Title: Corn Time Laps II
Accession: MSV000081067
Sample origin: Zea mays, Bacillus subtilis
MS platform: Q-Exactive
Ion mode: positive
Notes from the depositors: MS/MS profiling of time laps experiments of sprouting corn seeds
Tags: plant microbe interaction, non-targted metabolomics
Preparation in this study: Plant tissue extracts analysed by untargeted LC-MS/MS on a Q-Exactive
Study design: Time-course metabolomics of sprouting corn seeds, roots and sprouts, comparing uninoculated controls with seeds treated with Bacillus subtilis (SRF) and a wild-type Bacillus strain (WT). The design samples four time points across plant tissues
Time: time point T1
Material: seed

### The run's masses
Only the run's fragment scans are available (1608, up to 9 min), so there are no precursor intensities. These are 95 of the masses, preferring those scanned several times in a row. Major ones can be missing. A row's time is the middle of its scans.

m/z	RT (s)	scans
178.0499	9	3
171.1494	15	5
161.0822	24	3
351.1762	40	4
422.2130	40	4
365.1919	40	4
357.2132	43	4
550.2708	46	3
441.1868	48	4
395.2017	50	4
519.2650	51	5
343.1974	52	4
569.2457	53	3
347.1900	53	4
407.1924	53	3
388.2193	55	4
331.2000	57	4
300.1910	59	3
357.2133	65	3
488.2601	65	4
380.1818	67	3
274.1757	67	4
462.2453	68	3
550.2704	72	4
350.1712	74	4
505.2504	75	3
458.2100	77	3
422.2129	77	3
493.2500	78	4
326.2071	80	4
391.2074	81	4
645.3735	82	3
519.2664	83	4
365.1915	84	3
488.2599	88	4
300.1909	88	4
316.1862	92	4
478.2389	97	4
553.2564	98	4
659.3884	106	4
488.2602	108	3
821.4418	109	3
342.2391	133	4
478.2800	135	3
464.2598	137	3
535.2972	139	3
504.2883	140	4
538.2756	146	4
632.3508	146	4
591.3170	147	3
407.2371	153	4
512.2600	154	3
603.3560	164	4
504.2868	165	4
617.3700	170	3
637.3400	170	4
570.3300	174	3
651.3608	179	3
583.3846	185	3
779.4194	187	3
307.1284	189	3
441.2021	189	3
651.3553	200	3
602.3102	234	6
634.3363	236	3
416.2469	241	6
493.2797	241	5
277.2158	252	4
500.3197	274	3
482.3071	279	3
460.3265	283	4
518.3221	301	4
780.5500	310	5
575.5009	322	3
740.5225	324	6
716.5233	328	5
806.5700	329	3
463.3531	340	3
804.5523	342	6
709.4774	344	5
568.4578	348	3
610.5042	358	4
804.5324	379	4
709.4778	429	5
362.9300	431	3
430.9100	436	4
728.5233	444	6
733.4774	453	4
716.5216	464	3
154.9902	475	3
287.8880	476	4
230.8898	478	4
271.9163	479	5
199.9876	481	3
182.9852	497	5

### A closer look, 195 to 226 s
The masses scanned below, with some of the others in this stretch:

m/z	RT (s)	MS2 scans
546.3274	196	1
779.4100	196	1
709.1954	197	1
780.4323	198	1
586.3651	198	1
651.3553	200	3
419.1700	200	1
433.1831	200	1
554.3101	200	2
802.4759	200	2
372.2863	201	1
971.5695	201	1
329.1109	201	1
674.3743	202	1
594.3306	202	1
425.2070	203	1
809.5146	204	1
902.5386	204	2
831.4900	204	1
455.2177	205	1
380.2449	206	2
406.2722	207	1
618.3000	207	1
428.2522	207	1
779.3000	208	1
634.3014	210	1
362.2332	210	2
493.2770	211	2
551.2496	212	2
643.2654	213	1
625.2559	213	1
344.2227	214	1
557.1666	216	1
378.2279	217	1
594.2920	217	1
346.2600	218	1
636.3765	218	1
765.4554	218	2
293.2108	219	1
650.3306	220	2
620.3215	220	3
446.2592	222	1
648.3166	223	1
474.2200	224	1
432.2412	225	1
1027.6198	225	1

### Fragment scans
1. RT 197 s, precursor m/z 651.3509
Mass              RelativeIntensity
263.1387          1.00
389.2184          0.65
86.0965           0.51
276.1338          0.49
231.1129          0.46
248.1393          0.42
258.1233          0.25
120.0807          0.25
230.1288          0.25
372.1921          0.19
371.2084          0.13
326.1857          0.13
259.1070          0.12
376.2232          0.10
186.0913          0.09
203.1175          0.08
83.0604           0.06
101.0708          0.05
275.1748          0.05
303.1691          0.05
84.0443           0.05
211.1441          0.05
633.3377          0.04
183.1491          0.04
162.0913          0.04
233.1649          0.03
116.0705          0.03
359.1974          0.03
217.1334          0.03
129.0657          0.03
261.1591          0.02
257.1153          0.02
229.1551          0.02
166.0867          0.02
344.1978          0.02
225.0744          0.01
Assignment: C34H47N6O7+; most likely C34H46N6O7 as [M+H]+. No structure assigned. Class: Polypeptides.
Assigned peaks: 389.2184 C20H29N4O4+ | 376.2232 C20H30N3O4+ | 372.1921 C20H26N3O4+ | 326.1857 C19H24N3O2+ | 276.1338 C14H18N3O3+ | 275.1748 C16H23N2O2+ | 263.1387 C14H19N2O3+ | 259.1070 C14H15N2O3+ | 258.1233 C14H16N3O2+ | 248.1393 C13H18N3O2+ | 231.1129 C13H15N2O2+ | 230.1288 C13H16N3O+ | 211.1441 C11H19N2O2+ | 203.1175 C12H15N2O+ | 186.0913 C12H12NO+ | 120.0807 C8H10N+ | 101.0708 C4H9N2O+ | 86.0965 C5H12N+ | 84.0443 C4H6NO+ | 83.0604 C4H7N2+

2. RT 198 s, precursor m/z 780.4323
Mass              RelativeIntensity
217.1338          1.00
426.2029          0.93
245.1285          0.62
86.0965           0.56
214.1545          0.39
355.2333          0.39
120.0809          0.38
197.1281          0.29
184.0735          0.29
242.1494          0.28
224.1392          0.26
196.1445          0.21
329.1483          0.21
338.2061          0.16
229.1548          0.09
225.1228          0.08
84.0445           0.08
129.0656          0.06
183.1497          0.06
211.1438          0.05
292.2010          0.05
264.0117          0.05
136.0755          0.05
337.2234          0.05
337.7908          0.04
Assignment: C40H58N7O9+; most likely C40H57N7O9 as [M+H]+. No structure assigned.
Assigned peaks: 292.2010 C16H26N3O2+ | 245.1285 C14H17N2O2+ | 242.1494 C11H20N3O3+ | 229.1548 C11H21N2O3+ | 225.1228 C11H17N2O3+ | 224.1392 C11H18N3O2+ | 217.1338 C13H17N2O+ | 214.1545 C10H20N3O2+ | 211.1438 C11H19N2O2+ | 197.1281 C10H17N2O2+ | 196.1445 C10H18N3O+ | 183.1497 C10H19N2O+ | 136.0755 C8H10NO+ | 129.0656 C5H9N2O2+ | 120.0809 C8H10N+ | 86.0965 C5H12N+ | 84.0445 C4H6NO+

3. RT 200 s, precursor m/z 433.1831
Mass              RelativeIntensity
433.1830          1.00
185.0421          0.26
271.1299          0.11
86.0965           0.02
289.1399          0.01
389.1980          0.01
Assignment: The ion is C21H30NaO8+.
Chance of each structure for C21H30O8 [M+Na]+: C=C(C(=O)OC1OC(CO)C(O)C(O)C1O)C1CCC2(C)CCC(=O)C(C)=C2C1 (11%) | CC(C(=O)OC1OC(CO)C(O)C(O)C1O)=C1CC2(C)C(=CC1=O)CCCC2C (11%) | C=C(C(=O)OC1OC(CO)C(O)C(O)C1O)C1CCC(=C)C2CC(O)C(=C)C2C1 (5%) | not listed (73%)
Assigned peaks: 433.1830 precursor | 271.1299 C15H20NaO3+ (loss of C6H10O5) | 185.0421 C6H10NaO5+

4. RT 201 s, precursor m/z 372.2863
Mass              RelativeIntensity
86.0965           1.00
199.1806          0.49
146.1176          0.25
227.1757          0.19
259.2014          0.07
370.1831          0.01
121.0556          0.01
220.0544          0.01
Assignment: C19H38N3O4+; most likely C19H37N3O4 as [M+H]+. No structure assigned.
Assigned peaks: 259.2014 C13H27N2O3+ (loss of C6H11NO) | 227.1757 C12H23N2O2+ (loss of C7H15NO2) | 199.1806 C11H23N2O+ (loss of C8H15NO3) | 146.1176 C7H16NO2+ | 86.0965 C5H12N+

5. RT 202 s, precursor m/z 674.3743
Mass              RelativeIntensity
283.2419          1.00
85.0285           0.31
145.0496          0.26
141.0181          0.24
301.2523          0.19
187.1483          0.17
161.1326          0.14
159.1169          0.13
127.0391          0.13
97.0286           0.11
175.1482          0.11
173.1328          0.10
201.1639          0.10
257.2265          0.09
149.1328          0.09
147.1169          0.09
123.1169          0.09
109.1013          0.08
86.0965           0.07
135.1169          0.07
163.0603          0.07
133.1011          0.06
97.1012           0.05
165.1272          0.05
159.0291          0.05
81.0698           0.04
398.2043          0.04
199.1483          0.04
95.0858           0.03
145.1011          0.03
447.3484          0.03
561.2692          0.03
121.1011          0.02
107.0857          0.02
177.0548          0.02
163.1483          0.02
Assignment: C33H56NO13+; most likely C33H52O13 as [M+NH4]+. No structure assigned. Class: Steroids and steroid derivatives.
Assigned peaks: 398.2043 C16H32NO10+ | 301.2523 C21H33O+ | 283.2419 C21H31+ | 257.2265 C19H29+ | 201.1639 C15H21+ | 199.1483 C15H19+ | 187.1483 C14H19+ | 175.1482 C13H19+ | 173.1328 C13H17+ | 165.1272 C11H17O+ | 163.0603 C6H11O5+ | 161.1326 C12H17+ | 159.1169 C12H15+ | 159.0291 C6H7O5+ | 149.1328 C11H17+ | 147.1169 C11H15+ | 145.0496 C6H9O4+ | 141.0181 C6H5O4+ | 135.1169 C10H15+ | 133.1011 C10H13+ | 127.0391 C6H7O3+ | 123.1169 C9H15+ | 109.1013 C8H13+ | 97.1012 C7H13+ | 97.0286 C5H5O2+ | 85.0285 C4H5O2+ | 81.0698 C6H9+

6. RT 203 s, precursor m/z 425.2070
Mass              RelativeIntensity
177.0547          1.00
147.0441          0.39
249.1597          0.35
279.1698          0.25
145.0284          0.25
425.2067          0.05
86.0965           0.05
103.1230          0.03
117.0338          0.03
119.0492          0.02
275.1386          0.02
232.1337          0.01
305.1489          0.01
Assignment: C24H29N2O5+; most likely C24H28N2O5 as [M+H]+. No structure assigned. Class: Cinnamic acids and derivatives.
Chance of each structure for C24H28N2O5 [M+H]+: COc1cc(C=CC(=O)NCCCCCNC(=O)C=Cc2ccc(O)cc2)ccc1O (in silico) (22%) | not listed (78%)
Assigned peaks: 425.2067 precursor | 279.1698 C15H23N2O3+ (loss of C9H6O2) | 249.1597 C14H21N2O2+ (loss of C10H8O3) | 177.0547 C10H9O3+ | 147.0441 C9H7O2+ | 145.0284 C9H5O2+ | 86.0965 C5H12N+

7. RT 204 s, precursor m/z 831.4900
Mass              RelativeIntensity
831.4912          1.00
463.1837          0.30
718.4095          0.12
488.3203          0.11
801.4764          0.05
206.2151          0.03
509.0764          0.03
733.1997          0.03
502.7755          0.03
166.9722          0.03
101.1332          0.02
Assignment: Mass differences fit CH2O to 801.4764. By mass alone: 101.1332 C7H17+. No confident formula. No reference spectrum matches.

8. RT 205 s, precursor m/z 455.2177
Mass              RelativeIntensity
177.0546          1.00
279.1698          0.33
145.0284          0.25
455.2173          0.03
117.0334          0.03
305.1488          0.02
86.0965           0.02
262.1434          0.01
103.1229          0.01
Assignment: C25H31N2O6+; most likely C25H30N2O6 as [M+H]+. No structure assigned. Class: Cinnamic acids and derivatives.
Chance of each structure for C25H30N2O6 [M+H]+: COc1cc(C=CC(=O)NCCCCCNC(=O)C=Cc2ccc(O)c(OC)c2)ccc1O (in silico) (21%) | not listed (79%)
Assigned peaks: 455.2173 precursor | 279.1698 C15H23N2O3+ (loss of C10H8O3) | 177.0546 C10H9O3+ | 145.0284 C9H5O2+

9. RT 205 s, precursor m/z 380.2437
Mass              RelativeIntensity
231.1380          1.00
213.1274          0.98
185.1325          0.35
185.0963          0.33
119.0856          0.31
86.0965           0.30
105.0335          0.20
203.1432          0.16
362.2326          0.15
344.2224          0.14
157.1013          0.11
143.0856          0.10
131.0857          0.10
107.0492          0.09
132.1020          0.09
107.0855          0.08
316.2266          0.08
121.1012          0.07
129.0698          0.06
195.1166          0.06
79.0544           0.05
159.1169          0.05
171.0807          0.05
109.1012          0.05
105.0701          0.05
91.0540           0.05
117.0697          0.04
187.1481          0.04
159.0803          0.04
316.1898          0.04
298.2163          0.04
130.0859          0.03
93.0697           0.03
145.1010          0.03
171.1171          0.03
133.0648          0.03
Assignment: C21H34NO5+; most likely C21H33NO5 as [M+H]+. No structure assigned.
Assigned peaks: 362.2326 C21H32NO4+ (loss of H2O) | 344.2224 C21H30NO3+ (loss of 2 H2O) | 316.2266 C20H30NO2+ (loss of CH2O2 + H2O) | 231.1380 C15H19O2+ (loss of C6H15NO3) | 203.1432 C14H19O+ (loss of C7H15NO4) | 195.1166 C15H15+ | 185.1325 C14H17+ (loss of C7H17NO5) | 185.0963 C13H13O+ | 171.0807 C12H11O+ | 159.1169 C12H15+ | 157.1013 C12H13+ | 143.0856 C11H11+ | 132.1020 C6H14NO2+ | 131.0857 C10H11+ | 129.0698 C10H9+ | 121.1012 C9H13+ | 119.0856 C9H11+ | 117.0697 C9H9+ | 109.1012 C8H13+ | 107.0855 C8H11+ | 107.0492 C7H7O+ | 105.0701 C8H9+ | 105.0335 C7H5O+ | 91.0540 C7H7+ | 86.0965 C5H12N+ | 79.0544 C6H7+

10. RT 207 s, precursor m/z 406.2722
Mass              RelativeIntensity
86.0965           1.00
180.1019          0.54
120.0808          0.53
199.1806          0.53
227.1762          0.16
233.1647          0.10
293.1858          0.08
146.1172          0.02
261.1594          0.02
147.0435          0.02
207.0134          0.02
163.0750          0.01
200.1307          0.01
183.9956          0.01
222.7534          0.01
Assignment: C22H36N3O4+; most likely C22H35N3O4 as [M+H]+. No structure assigned. Class: Polypeptides.
Chance of each structure for C22H35N3O4 [M+H]+: COC(=O)C(Cc1ccccc1)NC(=O)C(CC(C)C)NC(=O)C(N)CC(C)C (in silico) (19%) | not listed (81%)
Assigned peaks: 293.1858 C16H25N2O3+ (loss of C6H11NO) | 233.1647 C14H21N2O+ (loss of C8H15NO3) | 227.1762 C12H23N2O2+ (loss of C10H13NO2) | 199.1806 C11H23N2O+ | 180.1019 C10H14NO2+ | 120.0808 C8H10N+ | 86.0965 C5H12N+

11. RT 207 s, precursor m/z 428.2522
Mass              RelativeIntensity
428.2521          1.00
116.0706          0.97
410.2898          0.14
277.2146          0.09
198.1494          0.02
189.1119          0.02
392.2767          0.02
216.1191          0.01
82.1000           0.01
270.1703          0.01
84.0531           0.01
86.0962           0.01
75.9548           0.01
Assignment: Elutes with scan 10, and together they fit one molecule, C22H35N3O4, as [M+H]+ there and [M+Na]+ here. So this ion is probably C22H35N3NaO4+.
Assigned peaks: 428.2521 precursor | 116.0706 C5H10NO2+

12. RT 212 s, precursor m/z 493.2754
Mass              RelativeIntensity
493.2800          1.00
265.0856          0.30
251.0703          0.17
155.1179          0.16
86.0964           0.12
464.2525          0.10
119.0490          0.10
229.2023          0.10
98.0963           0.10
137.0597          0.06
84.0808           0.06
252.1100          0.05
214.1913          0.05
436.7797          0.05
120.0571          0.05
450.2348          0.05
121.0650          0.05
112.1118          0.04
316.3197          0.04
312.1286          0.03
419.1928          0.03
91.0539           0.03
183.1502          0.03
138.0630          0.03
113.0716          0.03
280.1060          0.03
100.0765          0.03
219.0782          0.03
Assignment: By mass alone: 113.0716 C5H9N2O+, 112.1118 C7H14N+, 100.0765 C5H10NO+, 98.0963 C6H12N+, 91.0539 C7H7+, 86.0964 C5H12N+, 84.0808 C5H10N+. No confident formula. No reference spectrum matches.

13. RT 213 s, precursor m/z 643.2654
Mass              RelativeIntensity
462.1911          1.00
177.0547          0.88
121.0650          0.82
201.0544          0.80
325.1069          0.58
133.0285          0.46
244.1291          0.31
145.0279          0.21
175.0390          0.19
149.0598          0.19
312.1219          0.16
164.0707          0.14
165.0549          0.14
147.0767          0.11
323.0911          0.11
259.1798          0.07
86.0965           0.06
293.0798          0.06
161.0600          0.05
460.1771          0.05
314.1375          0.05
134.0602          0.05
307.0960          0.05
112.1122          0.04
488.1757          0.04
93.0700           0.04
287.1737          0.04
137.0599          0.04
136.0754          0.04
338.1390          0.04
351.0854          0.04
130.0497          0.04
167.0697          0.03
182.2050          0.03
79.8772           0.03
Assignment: [M+H]+ of C36H38N2O9; best candidate, uncertain: Cannabisin E, COc1cc(C(O)C(Oc2ccc(C=CC(=O)NCCc3ccc(O)cc3)cc2OC)C(=O)NCCc2ccc(O)cc2)ccc1O.
Chance of each structure for C36H38N2O9 [M+H]+: Cannabisin E, COc1cc(C(O)C(Oc2ccc(C=CC(=O)NCCc3ccc(O)cc3)cc2OC)C(=O)NCCc2ccc(O)cc2)ccc1O (59%) | COc1cc(C=CC(=O)NCCc2ccc(O)cc2)cc(OC(C(=O)NCCc2ccc(O)cc2)C(O)c2ccc(O)c(OC)c2)c1 (11%) | not listed (30%)
Assigned peaks: 462.1911 C27H28NO6+ (loss of C9H11NO3) | 460.1771 C27H26NO6+ (loss of C9H13NO3) | 325.1069 C19H17O5+ | 323.0911 C19H15O5+ | 314.1375 C18H20NO4+ | 312.1219 C18H18NO4+ | 307.0960 C19H15O4+ | 293.0798 C18H13O4+ | 287.1737 C17H23N2O2+ | 259.1798 C16H23N2O+ | 201.0544 C12H9O3+ | 177.0547 C10H9O3+ | 175.0390 C10H7O3+ | 165.0549 C9H9O3+ | 164.0707 C9H10NO2+ | 161.0600 C10H9O2+ | 149.0598 C9H9O2+ | 147.0767 C5H11N2O3+ | 145.0279 C9H5O2+ | 137.0599 C8H9O2+ | 134.0602 C8H8NO+ | 133.0285 C8H5O2+ | 121.0650 C8H9O+ | 112.1122 C7H14N+ | 93.0700 C7H9+ | 86.0965 C5H12N+

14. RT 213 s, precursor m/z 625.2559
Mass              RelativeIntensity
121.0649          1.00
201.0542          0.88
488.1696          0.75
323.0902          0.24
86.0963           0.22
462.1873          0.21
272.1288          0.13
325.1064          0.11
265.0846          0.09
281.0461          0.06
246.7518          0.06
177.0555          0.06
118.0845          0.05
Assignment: Elutes with scan 13, and together they fit one molecule, C36H38N2O9, as [M+H]+ there and [M+H-H2O]+ here. The ion is then C36H37N2O8+.
Chance of each structure for C36H36N2O8 [M+H]+: Cannabisin D, COc1cc(C2c3cc(O)c(OC)cc3C=C(C(=O)NCCc3ccc(O)cc3)C2C(=O)NCCc2ccc(O)cc2)ccc1O (10%) | Grossamide or its isomer, COc1cc(C2Oc3c(OC)cc(C=CC(=O)NCCc4ccc(O)cc4)cc3C2C(=O)NCCc2ccc(O)cc2)ccc1O (9%) | Heliotropamide, COc1cc(C=C2C(=O)N(CCc3ccc(O)cc3)C(c3ccc(O)c(OC)c3)C2C(=O)NCCc2ccc(O)cc2)ccc1O (5%) | COc1cc(C=C(C(=O)NCCc2ccc(O)cc2)C(=Cc2ccc(O)c(OC)c2)C(=O)NCCc2ccc(O)cc2)ccc1O (5%) | COc1cc(C2c3cc(O)c(OC)cc3C(=CC(=O)NCCc3ccc(O)cc3)C2C(=O)NCCc2ccc(O)cc2)ccc1O (5%) | not listed (66%)
Assigned peaks: 488.1696 C28H26NO7+ (loss of C8H11NO) | 462.1873 C34H24NO+ | 325.1064 C19H17O5+ | 323.0902 C19H15O5+ | 281.0461 C16H9O5+ | 272.1288 C16H18NO3+ | 265.0846 C17H13O3+ | 201.0542 C12H9O3+ | 177.0555 C10H9O3+ | 121.0649 C8H9O+ | 86.0963 C5H12N+

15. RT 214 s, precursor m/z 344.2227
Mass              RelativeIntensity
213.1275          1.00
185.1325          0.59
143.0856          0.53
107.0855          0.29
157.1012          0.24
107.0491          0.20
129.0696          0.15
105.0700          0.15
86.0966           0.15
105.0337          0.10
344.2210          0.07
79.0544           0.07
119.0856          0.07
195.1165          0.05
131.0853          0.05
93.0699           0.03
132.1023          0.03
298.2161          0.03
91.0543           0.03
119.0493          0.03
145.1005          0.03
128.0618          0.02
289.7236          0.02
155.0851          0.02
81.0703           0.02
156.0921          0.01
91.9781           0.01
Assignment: The ion is C21H30NO3+.
Assigned peaks: 344.2210 precursor | 213.1275 C15H17O+ (loss of C6H13NO2) | 195.1165 C15H15+ (loss of C6H15NO3) | 185.1325 C14H17+ (loss of C7H13NO3) | 157.1012 C12H13+ (loss of C9H17NO3) | 143.0856 C11H11+ | 131.0853 C10H11+ | 129.0696 C10H9+ | 119.0856 C9H11+ | 107.0855 C8H11+ | 107.0491 C7H7O+ | 105.0700 C8H9+ | 105.0337 C7H5O+ | 86.0966 C5H12N+ | 79.0544 C6H7+

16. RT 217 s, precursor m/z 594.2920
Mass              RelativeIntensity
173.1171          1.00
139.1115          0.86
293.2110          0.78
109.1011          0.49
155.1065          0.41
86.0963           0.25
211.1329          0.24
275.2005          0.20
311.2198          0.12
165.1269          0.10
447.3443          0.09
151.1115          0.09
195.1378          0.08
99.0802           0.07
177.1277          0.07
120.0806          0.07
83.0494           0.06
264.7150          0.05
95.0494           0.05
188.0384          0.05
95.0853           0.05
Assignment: By mass alone: 120.0806 C8H10N+, 109.1011 C8H13+, 86.0963 C5H12N+. Ranked ion formulas (unconfirmed): C30H44NO11+, score 0.33. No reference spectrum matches.

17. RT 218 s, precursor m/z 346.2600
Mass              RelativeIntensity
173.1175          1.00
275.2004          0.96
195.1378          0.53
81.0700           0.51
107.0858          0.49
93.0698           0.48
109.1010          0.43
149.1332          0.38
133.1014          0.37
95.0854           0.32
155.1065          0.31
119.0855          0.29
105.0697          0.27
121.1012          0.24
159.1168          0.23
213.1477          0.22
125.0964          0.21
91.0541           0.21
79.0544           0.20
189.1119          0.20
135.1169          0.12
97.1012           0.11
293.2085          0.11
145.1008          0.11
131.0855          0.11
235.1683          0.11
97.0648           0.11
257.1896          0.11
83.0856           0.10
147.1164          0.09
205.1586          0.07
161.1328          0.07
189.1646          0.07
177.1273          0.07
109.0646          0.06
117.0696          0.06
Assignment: C18H36NO5+; most likely C18H32O5 as [M+NH4]+. No structure assigned. Class: Fatty Acyls.
Assigned peaks: 275.2004 C18H27O2+ | 257.1896 C18H25O+ | 235.1683 C15H23O2+ | 213.1477 C12H21O3+ (loss of C6H15NO2) | 189.1646 C14H21+ | 189.1119 C9H17O4+ (loss of C9H19NO) | 177.1273 C12H17O+ | 173.1175 C9H17O3+ (loss of C9H19NO2) | 161.1328 C12H17+ | 159.1168 C12H15+ | 155.1065 C9H15O2+ (loss of C9H21NO3) | 149.1332 C11H17+ | 147.1164 C11H15+ | 145.1008 C11H13+ | 135.1169 C10H15+ | 133.1014 C10H13+ | 131.0855 C10H11+ | 125.0964 C8H13O+ | 121.1012 C9H13+ | 119.0855 C9H11+ | 117.0696 C9H9+ | 109.1010 C8H13+ | 109.0646 C7H9O+ | 107.0858 C8H11+ | 105.0697 C8H9+ | 97.1012 C7H13+ | 97.0648 C6H9O+ | 95.0854 C7H11+ | 93.0698 C7H9+ | 91.0541 C7H7+ | 83.0856 C6H11+ | 81.0700 C6H9+ | 79.0544 C6H7+

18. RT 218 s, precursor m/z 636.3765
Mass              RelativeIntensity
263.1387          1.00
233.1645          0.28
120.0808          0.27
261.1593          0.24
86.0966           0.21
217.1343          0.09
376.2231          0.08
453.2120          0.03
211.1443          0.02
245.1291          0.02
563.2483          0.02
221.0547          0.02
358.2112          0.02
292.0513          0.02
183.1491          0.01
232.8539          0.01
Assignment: C35H50N5O6+; most likely C35H49N5O6 as [M+H]+. No structure assigned. Class: Polypeptides.
Assigned peaks: 376.2231 C20H30N3O4+ | 263.1387 C14H19N2O3+ | 261.1593 C15H21N2O2+ | 233.1645 C14H21N2O+ | 217.1343 C13H17N2O+ | 120.0808 C8H10N+ | 86.0966 C5H12N+

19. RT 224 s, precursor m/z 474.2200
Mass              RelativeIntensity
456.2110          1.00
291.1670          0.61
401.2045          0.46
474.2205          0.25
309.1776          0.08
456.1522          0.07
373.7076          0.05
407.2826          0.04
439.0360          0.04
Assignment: Mass differences fit H2O to 456.2110. Ranked ion formulas (unconfirmed): C22H33N3NaO7+, score 0.35; C28H32N3O2S+, score 0.18; C25H30F2N3O4+, score 0.16. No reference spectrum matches.

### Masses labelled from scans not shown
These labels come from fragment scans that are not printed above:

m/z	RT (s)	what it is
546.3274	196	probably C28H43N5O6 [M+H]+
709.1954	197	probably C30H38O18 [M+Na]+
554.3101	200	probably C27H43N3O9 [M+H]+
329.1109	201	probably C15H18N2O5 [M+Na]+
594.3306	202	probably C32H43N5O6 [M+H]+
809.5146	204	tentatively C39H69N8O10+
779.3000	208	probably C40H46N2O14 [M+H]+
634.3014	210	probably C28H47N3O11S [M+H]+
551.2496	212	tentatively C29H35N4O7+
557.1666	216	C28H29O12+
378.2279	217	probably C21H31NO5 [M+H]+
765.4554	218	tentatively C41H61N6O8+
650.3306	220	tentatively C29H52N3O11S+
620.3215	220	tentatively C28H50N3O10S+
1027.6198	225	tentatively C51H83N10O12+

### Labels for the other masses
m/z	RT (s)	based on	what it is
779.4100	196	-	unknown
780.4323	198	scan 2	probably C40H57N7O9 [M+H]+
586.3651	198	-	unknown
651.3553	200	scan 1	probably C34H46N6O7 [M+H]+
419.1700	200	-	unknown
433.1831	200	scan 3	C21H30NaO8+
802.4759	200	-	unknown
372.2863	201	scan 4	probably C19H37N3O4 [M+H]+
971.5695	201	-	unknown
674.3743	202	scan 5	probably C33H52O13 [M+NH4]+
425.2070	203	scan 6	probably C24H28N2O5 [M+H]+
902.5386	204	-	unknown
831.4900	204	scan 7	unknown
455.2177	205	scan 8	probably C25H30N2O6 [M+H]+
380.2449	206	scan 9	probably C21H33NO5 [M+H]+
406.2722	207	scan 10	probably C22H35N3O4 [M+H]+
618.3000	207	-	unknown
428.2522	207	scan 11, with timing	probably [M+Na]+ of the molecule that gives 406.2722 (C22H35N3O4)
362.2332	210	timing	probably [M+H-H2O]+ of the molecule that gives 380.2449 (C21H33NO5)
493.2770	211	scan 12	unknown
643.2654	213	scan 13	tentatively Cannabisin E, C36H38N2O9 [M+H]+
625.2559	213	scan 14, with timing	probably [M+H-H2O]+ of the molecule that gives 643.2654 (tentatively Cannabisin E)
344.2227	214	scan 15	C21H30NO3+
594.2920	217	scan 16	unknown
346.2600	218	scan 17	probably C18H32O5 [M+NH4]+
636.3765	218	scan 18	probably C35H49N5O6 [M+H]+
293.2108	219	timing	probably [M+H-2H2O]+ of the molecule that gives 346.2600 (C18H32O5)
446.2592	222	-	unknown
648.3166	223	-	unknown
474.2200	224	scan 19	unknown
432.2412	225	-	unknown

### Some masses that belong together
- At 206 s, 2 masses probably come from one molecule, C21H33NO5: 380.2449 [M+H]+ and 362.2332 [M+H-H2O]+.
- At 207 s, 2 masses probably come from one molecule, C22H35N3O4: 406.2722 [M+H]+ and 428.2522 [M+Na]+.
- At 213 s, 2 masses probably come from one molecule, tentatively Cannabisin E (C36H38N2O9): 643.2654 [M+H]+ and 625.2559 [M+H-H2O]+.
- At 218 s, 2 masses probably come from one molecule, C18H32O5: 346.2600 [M+NH4]+ and 293.2108 [M+H-2H2O]+.